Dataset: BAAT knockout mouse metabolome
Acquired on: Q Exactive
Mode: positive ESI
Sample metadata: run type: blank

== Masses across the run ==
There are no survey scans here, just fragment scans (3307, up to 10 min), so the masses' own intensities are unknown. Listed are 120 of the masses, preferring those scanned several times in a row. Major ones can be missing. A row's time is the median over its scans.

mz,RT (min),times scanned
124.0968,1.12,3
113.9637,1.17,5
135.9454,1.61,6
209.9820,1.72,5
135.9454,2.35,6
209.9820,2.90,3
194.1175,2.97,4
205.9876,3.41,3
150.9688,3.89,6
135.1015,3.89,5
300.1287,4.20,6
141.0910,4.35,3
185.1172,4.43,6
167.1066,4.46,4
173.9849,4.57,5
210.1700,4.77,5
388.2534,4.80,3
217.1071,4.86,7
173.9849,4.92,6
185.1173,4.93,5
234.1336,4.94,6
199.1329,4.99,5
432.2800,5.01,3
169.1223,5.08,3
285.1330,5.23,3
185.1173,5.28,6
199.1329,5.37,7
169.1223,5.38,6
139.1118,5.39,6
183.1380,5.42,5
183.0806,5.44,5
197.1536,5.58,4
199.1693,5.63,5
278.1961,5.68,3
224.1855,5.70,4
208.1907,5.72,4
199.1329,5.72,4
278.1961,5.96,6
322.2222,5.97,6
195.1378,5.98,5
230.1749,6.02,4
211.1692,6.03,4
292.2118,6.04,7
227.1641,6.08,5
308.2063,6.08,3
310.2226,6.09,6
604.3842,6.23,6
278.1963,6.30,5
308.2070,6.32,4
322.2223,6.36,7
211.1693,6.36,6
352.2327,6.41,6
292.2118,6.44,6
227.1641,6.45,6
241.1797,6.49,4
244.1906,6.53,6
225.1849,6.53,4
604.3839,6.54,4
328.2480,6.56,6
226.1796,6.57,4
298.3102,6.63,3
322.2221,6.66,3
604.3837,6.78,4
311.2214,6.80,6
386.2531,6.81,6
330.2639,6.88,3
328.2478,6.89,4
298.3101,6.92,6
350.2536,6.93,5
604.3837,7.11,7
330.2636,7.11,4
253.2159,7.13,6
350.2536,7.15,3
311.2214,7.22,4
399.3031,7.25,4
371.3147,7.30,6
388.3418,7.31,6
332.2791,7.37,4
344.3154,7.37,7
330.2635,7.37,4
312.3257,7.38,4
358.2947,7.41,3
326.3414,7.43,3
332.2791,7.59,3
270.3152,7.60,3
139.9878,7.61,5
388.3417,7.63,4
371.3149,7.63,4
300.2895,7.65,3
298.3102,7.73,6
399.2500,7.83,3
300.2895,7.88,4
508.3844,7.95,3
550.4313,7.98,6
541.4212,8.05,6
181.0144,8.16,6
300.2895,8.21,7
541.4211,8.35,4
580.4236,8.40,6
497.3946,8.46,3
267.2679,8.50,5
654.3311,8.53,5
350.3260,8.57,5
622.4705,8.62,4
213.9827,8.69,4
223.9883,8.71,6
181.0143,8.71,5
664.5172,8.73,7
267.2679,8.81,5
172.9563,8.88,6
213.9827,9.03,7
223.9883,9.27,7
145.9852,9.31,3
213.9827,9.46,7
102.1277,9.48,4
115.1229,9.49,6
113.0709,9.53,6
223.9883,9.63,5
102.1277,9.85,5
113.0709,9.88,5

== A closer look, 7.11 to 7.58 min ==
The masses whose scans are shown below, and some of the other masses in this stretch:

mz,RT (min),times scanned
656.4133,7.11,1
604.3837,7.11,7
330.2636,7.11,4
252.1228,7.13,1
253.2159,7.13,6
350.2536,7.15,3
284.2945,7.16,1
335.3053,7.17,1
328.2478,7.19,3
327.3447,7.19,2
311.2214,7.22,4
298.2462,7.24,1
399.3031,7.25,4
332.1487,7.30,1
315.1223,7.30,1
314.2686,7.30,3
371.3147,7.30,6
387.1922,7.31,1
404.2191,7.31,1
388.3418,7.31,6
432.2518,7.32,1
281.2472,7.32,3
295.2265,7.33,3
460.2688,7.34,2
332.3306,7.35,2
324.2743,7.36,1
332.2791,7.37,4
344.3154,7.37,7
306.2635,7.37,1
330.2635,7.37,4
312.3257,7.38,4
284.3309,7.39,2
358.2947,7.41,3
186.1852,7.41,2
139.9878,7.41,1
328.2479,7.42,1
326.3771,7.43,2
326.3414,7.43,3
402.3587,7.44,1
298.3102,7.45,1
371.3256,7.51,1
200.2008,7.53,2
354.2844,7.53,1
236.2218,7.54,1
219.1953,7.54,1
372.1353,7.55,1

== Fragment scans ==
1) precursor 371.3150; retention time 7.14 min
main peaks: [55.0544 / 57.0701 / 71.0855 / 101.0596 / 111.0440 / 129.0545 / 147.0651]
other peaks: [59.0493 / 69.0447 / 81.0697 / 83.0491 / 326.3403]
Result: Di(2-ethylhexyl) adipate, C22H42O4, [M+H]+, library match (level 2). SMILES CCCCC(CC)COC(=O)CCCCC(=O)OCC(CC)CCCC.
Assigned peaks:
55.0544 C4H7+
57.0701 C4H9+
71.0855 C5H11+
83.0491 C5H7O+
101.0596 C5H9O2+
111.0440 C6H7O2+
129.0545 C6H9O3+
147.0651 C6H11O4+

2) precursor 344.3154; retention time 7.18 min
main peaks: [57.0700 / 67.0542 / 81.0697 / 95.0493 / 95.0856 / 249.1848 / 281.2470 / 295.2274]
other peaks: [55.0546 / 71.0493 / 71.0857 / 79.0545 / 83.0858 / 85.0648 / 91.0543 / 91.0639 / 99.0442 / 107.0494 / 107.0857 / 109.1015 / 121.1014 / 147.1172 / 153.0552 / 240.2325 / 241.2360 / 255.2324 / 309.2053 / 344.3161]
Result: Tentative composition C20H42NO3+. (p = 0.59).
Assigned peaks:
55.0546 C4H7+
57.0700 C4H9+
67.0542 C5H7+
71.0493 C4H7O+
71.0857 C5H11+
79.0545 C6H7+
81.0697 C6H9+
83.0858 C6H11+
85.0648 C5H9O+
91.0543 C7H7+
95.0493 C6H7O+
95.0856 C7H11+
99.0442 C5H7O2+
107.0494 C7H7O+
107.0857 C8H11+
109.1015 C8H13+
121.1014 C9H13+
147.1172 C11H15+
240.2325 C15H30NO+
255.2324 C16H31O2+ loss of C4H11NO
281.2470 C18H33O2+
344.3161 precursor

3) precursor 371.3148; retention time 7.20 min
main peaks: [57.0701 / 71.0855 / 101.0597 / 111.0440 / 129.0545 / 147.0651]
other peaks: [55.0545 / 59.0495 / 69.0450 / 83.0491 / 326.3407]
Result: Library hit: Di(2-ethylhexyl) adipate; C22H42O4; [M+H]+; CCCCC(CC)COC(=O)CCCCC(=O)OCC(CC)CCCC.
Assigned peaks:
55.0545 C4H7+
57.0701 C4H9+
59.0495 C3H7O+
71.0855 C5H11+
83.0491 C5H7O+
101.0597 C5H9O2+
111.0440 C6H7O2+
129.0545 C6H9O3+
147.0651 C6H11O4+

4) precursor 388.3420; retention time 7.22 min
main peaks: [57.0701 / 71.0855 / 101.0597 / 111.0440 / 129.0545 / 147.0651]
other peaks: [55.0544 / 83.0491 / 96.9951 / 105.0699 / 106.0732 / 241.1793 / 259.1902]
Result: Comes out with scan 1, and the two masses fit one molecule, C22H42O4, as [M+H]+ there and [M+NH4]+ here. [M+NH4]+ of C22H42O4: Di(2-ethylhexyl) adipate, CCCCC(CC)COC(=O)CCCCC(=O)OCC(CC)CCCC. (p = 0.91).
Chance of each structure for C22H42O4 [M+NH4]+:
Di(2-ethylhexyl) adipate, CCCCC(CC)COC(=O)CCCCC(=O)OCC(CC)CCCC, p=91%
none of these, p=9%
Assigned peaks:
55.0544 C4H7+
57.0701 C4H9+
71.0855 C5H11+
83.0491 C5H7O+
101.0597 C5H9O2+
105.0699 C8H9+
111.0440 C6H7O2+
129.0545 C6H9O3+
147.0651 C6H11O4+
259.1902 C14H27O4+

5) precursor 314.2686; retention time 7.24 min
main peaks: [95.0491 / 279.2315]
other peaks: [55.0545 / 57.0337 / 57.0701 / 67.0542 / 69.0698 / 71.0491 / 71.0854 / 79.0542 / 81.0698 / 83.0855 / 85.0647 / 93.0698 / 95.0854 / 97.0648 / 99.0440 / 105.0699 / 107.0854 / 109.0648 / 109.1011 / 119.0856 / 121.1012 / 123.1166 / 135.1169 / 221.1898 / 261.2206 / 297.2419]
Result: The ion is C18H36NO3+. (p = 1.00).
Assigned peaks:
55.0545 C4H7+
57.0337 C3H5O+
57.0701 C4H9+
67.0542 C5H7+
69.0698 C5H9+
71.0491 C4H7O+
71.0854 C5H11+
79.0542 C6H7+
81.0698 C6H9+
83.0855 C6H11+
85.0647 C5H9O+
93.0698 C7H9+
95.0491 C6H7O+
95.0854 C7H11+
97.0648 C6H9O+
99.0440 C5H7O2+
105.0699 C8H9+
107.0854 C8H11+
109.0648 C7H9O+
109.1011 C8H13+
119.0856 C9H11+
121.1012 C9H13+
123.1166 C9H15+
135.1169 C10H15+
221.1898 C15H25O+
261.2206 C18H29O+ loss of 2 H2O + NH3
279.2315 C18H31O2+ loss of H2O + NH3
297.2419 C18H33O3+ loss of NH3

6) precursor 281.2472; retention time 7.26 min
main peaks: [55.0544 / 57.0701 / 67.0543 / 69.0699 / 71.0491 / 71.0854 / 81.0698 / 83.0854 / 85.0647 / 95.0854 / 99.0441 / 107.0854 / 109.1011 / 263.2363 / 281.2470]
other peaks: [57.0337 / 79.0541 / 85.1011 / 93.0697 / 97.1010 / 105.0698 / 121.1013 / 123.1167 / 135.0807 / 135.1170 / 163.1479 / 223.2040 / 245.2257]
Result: The ion is C18H33O2+. (p = 1.00).
Assigned peaks:
55.0544 C4H7+
57.0337 C3H5O+
57.0701 C4H9+
67.0543 C5H7+
69.0699 C5H9+
71.0491 C4H7O+
71.0854 C5H11+
79.0541 C6H7+
81.0698 C6H9+
83.0854 C6H11+
85.0647 C5H9O+
85.1011 C6H13+
93.0697 C7H9+
95.0854 C7H11+
97.1010 C7H13+
99.0441 C5H7O2+
105.0698 C8H9+
107.0854 C8H11+
109.1011 C8H13+
121.1013 C9H13+
123.1167 C9H15+
135.0807 C9H11O+
135.1170 C10H15+
163.1479 C12H19+
245.2257 C18H29+ loss of 2 H2O
263.2363 C18H31O+ loss of H2O
281.2470 precursor

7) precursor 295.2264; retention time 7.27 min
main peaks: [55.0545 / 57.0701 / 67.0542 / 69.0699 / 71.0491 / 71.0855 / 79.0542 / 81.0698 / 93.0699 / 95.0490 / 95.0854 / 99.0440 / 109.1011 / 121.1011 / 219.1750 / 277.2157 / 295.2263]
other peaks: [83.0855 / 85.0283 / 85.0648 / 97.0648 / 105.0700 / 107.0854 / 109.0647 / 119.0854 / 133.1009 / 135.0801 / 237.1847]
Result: The ion is C18H31O3+. (p = 1.00).
Assigned peaks:
55.0545 C4H7+
57.0701 C4H9+
67.0542 C5H7+
69.0699 C5H9+
71.0491 C4H7O+
71.0855 C5H11+
79.0542 C6H7+
81.0698 C6H9+
83.0855 C6H11+
85.0283 C4H5O2+
85.0648 C5H9O+
93.0699 C7H9+
95.0490 C6H7O+
95.0854 C7H11+
97.0648 C6H9O+
99.0440 C5H7O2+
105.0700 C8H9+
107.0854 C8H11+
109.0647 C7H9O+
109.1011 C8H13+
119.0854 C9H11+
121.1011 C9H13+
133.1009 C10H13+
135.0801 C9H11O+
219.1750 C15H23O+ loss of C3H8O2
237.1847 C15H25O2+ loss of C3H6O
277.2157 C18H29O2+ loss of H2O
295.2263 precursor

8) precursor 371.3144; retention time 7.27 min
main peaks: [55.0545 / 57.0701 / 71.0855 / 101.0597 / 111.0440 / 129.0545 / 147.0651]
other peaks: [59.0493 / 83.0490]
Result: [M+H]+ of Di(2-ethylhexyl) adipate (C22H42O4); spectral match. CCCCC(CC)COC(=O)CCCCC(=O)OCC(CC)CCCC.
Assigned peaks:
55.0545 C4H7+
57.0701 C4H9+
71.0855 C5H11+
83.0490 C5H7O+
101.0597 C5H9O2+
111.0440 C6H7O2+
129.0545 C6H9O3+
147.0651 C6H11O4+

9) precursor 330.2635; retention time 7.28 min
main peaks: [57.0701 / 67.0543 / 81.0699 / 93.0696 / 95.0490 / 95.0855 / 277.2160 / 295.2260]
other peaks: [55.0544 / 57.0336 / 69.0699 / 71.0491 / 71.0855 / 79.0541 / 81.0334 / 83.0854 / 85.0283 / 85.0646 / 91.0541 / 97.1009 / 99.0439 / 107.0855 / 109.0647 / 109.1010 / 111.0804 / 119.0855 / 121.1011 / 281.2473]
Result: The ion is C18H36NO4+. (p = 1.00).
Assigned peaks:
55.0544 C4H7+
57.0336 C3H5O+
57.0701 C4H9+
67.0543 C5H7+
69.0699 C5H9+
71.0491 C4H7O+
71.0855 C5H11+
79.0541 C6H7+
81.0334 C5H5O+
81.0699 C6H9+
83.0854 C6H11+
85.0283 C4H5O2+
85.0646 C5H9O+
91.0541 C7H7+
93.0696 C7H9+
95.0490 C6H7O+
95.0855 C7H11+
97.1009 C7H13+
99.0439 C5H7O2+
107.0855 C8H11+
109.0647 C7H9O+
109.1010 C8H13+
111.0804 C7H11O+
119.0855 C9H11+
121.1011 C9H13+
277.2160 C18H29O2+ loss of 2 H2O + NH3
295.2260 C18H31O3+ loss of H2O + NH3

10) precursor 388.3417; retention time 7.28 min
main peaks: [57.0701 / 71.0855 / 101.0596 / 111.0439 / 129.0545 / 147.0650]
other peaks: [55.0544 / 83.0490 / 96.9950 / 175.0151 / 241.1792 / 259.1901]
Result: Elutes with scan 1, and together they fit one molecule, C22H42O4, as [M+H]+ there and [M+NH4]+ here. [M+NH4]+ of C22H42O4: Di(2-ethylhexyl) adipate, CCCCC(CC)COC(=O)CCCCC(=O)OCC(CC)CCCC. (p = 0.90).
Chance of each structure for C22H42O4 [M+NH4]+:
Di(2-ethylhexyl) adipate, CCCCC(CC)COC(=O)CCCCC(=O)OCC(CC)CCCC, p=90%
none of these, p=10%
Assigned peaks:
55.0544 C4H7+
57.0701 C4H9+
71.0855 C5H11+
83.0490 C5H7O+
101.0596 C5H9O2+
111.0439 C6H7O2+
129.0545 C6H9O3+
147.0650 C6H11O4+
259.1901 C14H27O4+

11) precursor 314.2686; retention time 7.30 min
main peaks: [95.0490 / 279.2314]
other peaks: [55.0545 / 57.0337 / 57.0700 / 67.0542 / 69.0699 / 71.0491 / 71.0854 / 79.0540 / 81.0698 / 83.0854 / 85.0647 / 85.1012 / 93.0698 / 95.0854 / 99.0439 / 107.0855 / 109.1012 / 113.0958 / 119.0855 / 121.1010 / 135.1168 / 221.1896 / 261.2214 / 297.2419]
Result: The ion is C18H36NO3+. (p = 1.00).
Assigned peaks:
55.0545 C4H7+
57.0337 C3H5O+
57.0700 C4H9+
67.0542 C5H7+
69.0699 C5H9+
71.0491 C4H7O+
71.0854 C5H11+
79.0540 C6H7+
81.0698 C6H9+
83.0854 C6H11+
85.0647 C5H9O+
85.1012 C6H13+
93.0698 C7H9+
95.0490 C6H7O+
95.0854 C7H11+
99.0439 C5H7O2+
107.0855 C8H11+
109.1012 C8H13+
113.0958 C7H13O+
119.0855 C9H11+
121.1010 C9H13+
135.1168 C10H15+
221.1896 C15H25O+
261.2214 C18H29O+ loss of 2 H2O + NH3
279.2314 C18H31O2+ loss of H2O + NH3
297.2419 C18H33O3+ loss of NH3

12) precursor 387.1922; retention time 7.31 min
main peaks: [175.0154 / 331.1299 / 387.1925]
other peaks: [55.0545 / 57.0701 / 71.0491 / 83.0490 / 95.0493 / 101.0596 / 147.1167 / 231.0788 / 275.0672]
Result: Tentative composition C21H27N2O5+. (p = 0.75).
Assigned peaks:
55.0545 C4H7+
57.0701 C4H9+
71.0491 C4H7O+
83.0490 C5H7O+
95.0493 C6H7O+
101.0596 C5H9O2+
147.1167 C11H15+
275.0672 C13H11N2O5+
331.1299 C17H19N2O5+ loss of C4H8
387.1925 precursor

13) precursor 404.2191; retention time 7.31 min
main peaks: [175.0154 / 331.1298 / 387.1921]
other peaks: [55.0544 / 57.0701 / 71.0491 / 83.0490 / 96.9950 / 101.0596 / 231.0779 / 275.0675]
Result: Reads as metal adduct ion. (p = 0.57)

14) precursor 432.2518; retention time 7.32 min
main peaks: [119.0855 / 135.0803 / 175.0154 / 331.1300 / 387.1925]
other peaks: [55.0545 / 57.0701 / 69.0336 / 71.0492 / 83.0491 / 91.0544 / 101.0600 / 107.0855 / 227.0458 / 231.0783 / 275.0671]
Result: Small ions: 135.0803 C9H11O+, 119.0855 C9H11+, 107.0855 C8H11+, 101.0600 C5H9O2+, 83.0491 C5H7O+, 71.0492 C4H7O+, 69.0336 C4H5O+, 57.0701 C4H9+, 55.0545 C4H7+. No formula scored well. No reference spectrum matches.

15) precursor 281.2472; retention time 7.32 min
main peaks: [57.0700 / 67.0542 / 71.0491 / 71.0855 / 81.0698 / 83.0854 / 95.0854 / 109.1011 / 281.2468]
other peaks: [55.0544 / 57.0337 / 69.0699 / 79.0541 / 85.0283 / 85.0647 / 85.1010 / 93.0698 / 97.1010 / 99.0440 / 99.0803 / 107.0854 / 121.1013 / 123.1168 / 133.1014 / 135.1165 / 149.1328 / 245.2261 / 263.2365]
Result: The ion is C18H33O2+. (p = 1.00).
Assigned peaks:
55.0544 C4H7+
57.0337 C3H5O+
57.0700 C4H9+
67.0542 C5H7+
69.0699 C5H9+
71.0491 C4H7O+
71.0855 C5H11+
79.0541 C6H7+
81.0698 C6H9+
83.0854 C6H11+
85.0283 C4H5O2+
85.0647 C5H9O+
85.1010 C6H13+
93.0698 C7H9+
95.0854 C7H11+
97.1010 C7H13+
99.0440 C5H7O2+
99.0803 C6H11O+
107.0854 C8H11+
109.1011 C8H13+
121.1013 C9H13+
123.1168 C9H15+
133.1014 C10H13+
135.1165 C10H15+
149.1328 C11H17+
245.2261 C18H29+ loss of 2 H2O
263.2365 C18H31O+ loss of H2O
281.2468 precursor

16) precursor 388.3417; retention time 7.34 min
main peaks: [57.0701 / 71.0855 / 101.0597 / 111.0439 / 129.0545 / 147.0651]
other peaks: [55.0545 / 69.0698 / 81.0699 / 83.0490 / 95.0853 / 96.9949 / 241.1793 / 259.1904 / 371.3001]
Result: Elutes with scan 1, and together they fit one molecule, C22H42O4, as [M+H]+ there and [M+NH4]+ here. [M+NH4]+ of C22H42O4: Di(2-ethylhexyl) adipate, CCCCC(CC)COC(=O)CCCCC(=O)OCC(CC)CCCC. (p = 0.90).
Chance of each structure for C22H42O4 [M+NH4]+:
Di(2-ethylhexyl) adipate, CCCCC(CC)COC(=O)CCCCC(=O)OCC(CC)CCCC, p=90%
none of these, p=10%
Assigned peaks:
55.0545 C4H7+
57.0701 C4H9+
69.0698 C5H9+
71.0855 C5H11+
81.0699 C6H9+
83.0490 C5H7O+
95.0853 C7H11+
101.0597 C5H9O2+
111.0439 C6H7O2+
129.0545 C6H9O3+
147.0651 C6H11O4+
259.1904 C14H27O4+

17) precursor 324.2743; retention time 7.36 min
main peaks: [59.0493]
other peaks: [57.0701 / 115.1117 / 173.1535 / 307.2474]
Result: Likely formula C16H34O5 ([M+NH4]+, ion C16H38NO5+). (p = 0.98). Class: Organooxygen compounds.
Assigned peaks:
57.0701 C4H9+
59.0493 C3H7O+
115.1117 C7H15O+
173.1535 C10H21O2+
307.2474 C16H35O5+ loss of NH3

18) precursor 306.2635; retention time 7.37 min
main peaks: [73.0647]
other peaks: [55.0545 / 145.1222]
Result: Tentative composition C16H36NO4+. (p = 0.66).
Assigned peaks:
55.0545 C4H7+
73.0647 C4H9O+
145.1222 C8H17O2+

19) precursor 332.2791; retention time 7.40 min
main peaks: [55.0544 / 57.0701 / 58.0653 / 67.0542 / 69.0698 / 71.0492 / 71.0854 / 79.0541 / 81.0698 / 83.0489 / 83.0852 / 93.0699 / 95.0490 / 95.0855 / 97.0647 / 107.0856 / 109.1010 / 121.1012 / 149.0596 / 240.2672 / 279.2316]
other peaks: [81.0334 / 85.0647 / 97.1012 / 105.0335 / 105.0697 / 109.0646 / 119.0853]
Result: The ion is C18H38NO4+. (p = 0.97).
Assigned peaks:
55.0544 C4H7+
57.0701 C4H9+
67.0542 C5H7+
69.0698 C5H9+
71.0492 C4H7O+
71.0854 C5H11+
79.0541 C6H7+
81.0334 C5H5O+
81.0698 C6H9+
83.0489 C5H7O+
83.0852 C6H11+
85.0647 C5H9O+
93.0699 C7H9+
95.0490 C6H7O+
95.0855 C7H11+
97.0647 C6H9O+
97.1012 C7H13+
105.0335 C7H5O+
105.0697 C8H9+
107.0856 C8H11+
109.0646 C7H9O+
109.1010 C8H13+
119.0853 C9H11+
121.1012 C9H13+
279.2316 C18H31O2+ loss of 2 H2O + NH3

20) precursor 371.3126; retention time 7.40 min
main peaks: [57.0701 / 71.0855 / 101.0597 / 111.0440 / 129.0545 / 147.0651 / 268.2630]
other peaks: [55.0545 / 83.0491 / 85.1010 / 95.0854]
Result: Small ions: 147.0651 C6H11O4+, 129.0545 C6H9O3+, 111.0440 C6H7O2+, 101.0597 C5H9O2+, 83.0491 C5H7O+, 71.0855 C5H11+, 57.0701 C4H9+, 55.0545 C4H7+. No formula scored well. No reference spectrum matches.

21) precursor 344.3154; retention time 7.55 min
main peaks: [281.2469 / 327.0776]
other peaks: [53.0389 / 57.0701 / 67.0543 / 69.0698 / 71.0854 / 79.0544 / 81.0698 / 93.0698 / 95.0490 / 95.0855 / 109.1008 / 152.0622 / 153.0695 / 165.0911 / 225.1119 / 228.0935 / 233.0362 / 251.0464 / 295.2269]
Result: The ion is C20H42NO3+. This scan alone may not settle the call.

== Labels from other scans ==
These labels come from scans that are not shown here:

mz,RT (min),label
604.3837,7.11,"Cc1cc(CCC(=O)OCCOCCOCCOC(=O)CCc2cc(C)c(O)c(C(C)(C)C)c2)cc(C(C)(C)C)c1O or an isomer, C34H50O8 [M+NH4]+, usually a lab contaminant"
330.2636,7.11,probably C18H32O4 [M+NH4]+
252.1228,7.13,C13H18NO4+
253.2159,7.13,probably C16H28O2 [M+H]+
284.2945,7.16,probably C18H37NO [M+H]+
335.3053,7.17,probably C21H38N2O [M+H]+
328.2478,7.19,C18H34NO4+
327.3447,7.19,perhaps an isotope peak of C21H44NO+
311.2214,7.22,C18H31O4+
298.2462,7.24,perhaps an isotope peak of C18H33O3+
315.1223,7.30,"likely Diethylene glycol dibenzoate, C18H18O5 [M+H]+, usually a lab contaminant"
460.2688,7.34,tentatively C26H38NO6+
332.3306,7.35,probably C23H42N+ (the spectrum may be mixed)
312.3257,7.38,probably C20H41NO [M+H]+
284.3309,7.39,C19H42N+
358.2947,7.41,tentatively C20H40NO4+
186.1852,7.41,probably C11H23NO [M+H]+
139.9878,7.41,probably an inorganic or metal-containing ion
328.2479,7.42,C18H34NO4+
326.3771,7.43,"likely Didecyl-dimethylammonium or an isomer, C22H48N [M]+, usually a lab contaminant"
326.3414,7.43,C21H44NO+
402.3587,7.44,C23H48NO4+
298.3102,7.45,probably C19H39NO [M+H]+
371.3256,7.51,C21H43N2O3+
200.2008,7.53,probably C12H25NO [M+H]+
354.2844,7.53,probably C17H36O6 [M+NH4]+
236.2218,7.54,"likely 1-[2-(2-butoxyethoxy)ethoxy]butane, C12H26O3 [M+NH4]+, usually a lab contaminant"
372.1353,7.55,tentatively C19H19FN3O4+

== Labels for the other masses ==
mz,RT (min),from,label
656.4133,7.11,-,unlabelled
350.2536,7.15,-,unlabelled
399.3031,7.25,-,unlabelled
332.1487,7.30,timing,"probably [M+NH4]+ of the molecule that gives 315.1223 (likely Diethylene glycol dibenzoate), usually a lab contaminant"
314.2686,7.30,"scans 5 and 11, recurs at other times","C18H36NO3+ (perhaps background, or a peak's tail)"
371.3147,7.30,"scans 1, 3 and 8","putatively Di(2-ethylhexyl) adipate, C22H42O4 [M+H]+, usually a lab contaminant"
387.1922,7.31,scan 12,tentatively C21H27N2O5+
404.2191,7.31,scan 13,probably a metal adduct ion
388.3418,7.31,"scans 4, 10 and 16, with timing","probably [M+NH4]+ of the molecule that gives 371.3147 (putatively Di(2-ethylhexyl) adipate), usually a lab contaminant"
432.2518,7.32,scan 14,unlabelled
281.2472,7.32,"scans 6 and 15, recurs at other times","C18H33O2+ (perhaps background, or a peak's tail)"
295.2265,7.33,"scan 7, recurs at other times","C18H31O3+ (perhaps background, or a peak's tail)"
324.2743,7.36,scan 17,probably C16H34O5 [M+NH4]+
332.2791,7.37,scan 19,C18H38NO4+
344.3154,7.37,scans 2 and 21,tentatively C20H42NO3+
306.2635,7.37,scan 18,tentatively C16H36NO4+
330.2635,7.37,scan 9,C18H36NO4+
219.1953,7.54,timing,"probably [M+H]+ of the molecule that gives 236.2218 (likely 1-[2-(2-butoxyethoxy)ethoxy]butane), usually a lab contaminant"

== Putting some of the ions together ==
- At 7.30 min, 2 masses probably come from one molecule, likely Diethylene glycol dibenzoate (C18H18O5), usually a lab contaminant: 315.1223 [M+H]+ and 332.1487 [M+NH4]+.
- At 7.30 min, 2 masses probably come from one molecule, putatively Di(2-ethylhexyl) adipate (C22H42O4), usually a lab contaminant: 371.3147 [M+H]+ and 388.3418 [M+NH4]+.
- At 7.54 min, 2 masses probably come from one molecule, likely 1-[2-(2-butoxyethoxy)ethoxy]butane (C12H26O3), usually a lab contaminant: 236.2218 [M+NH4]+ and 219.1953 [M+H]+.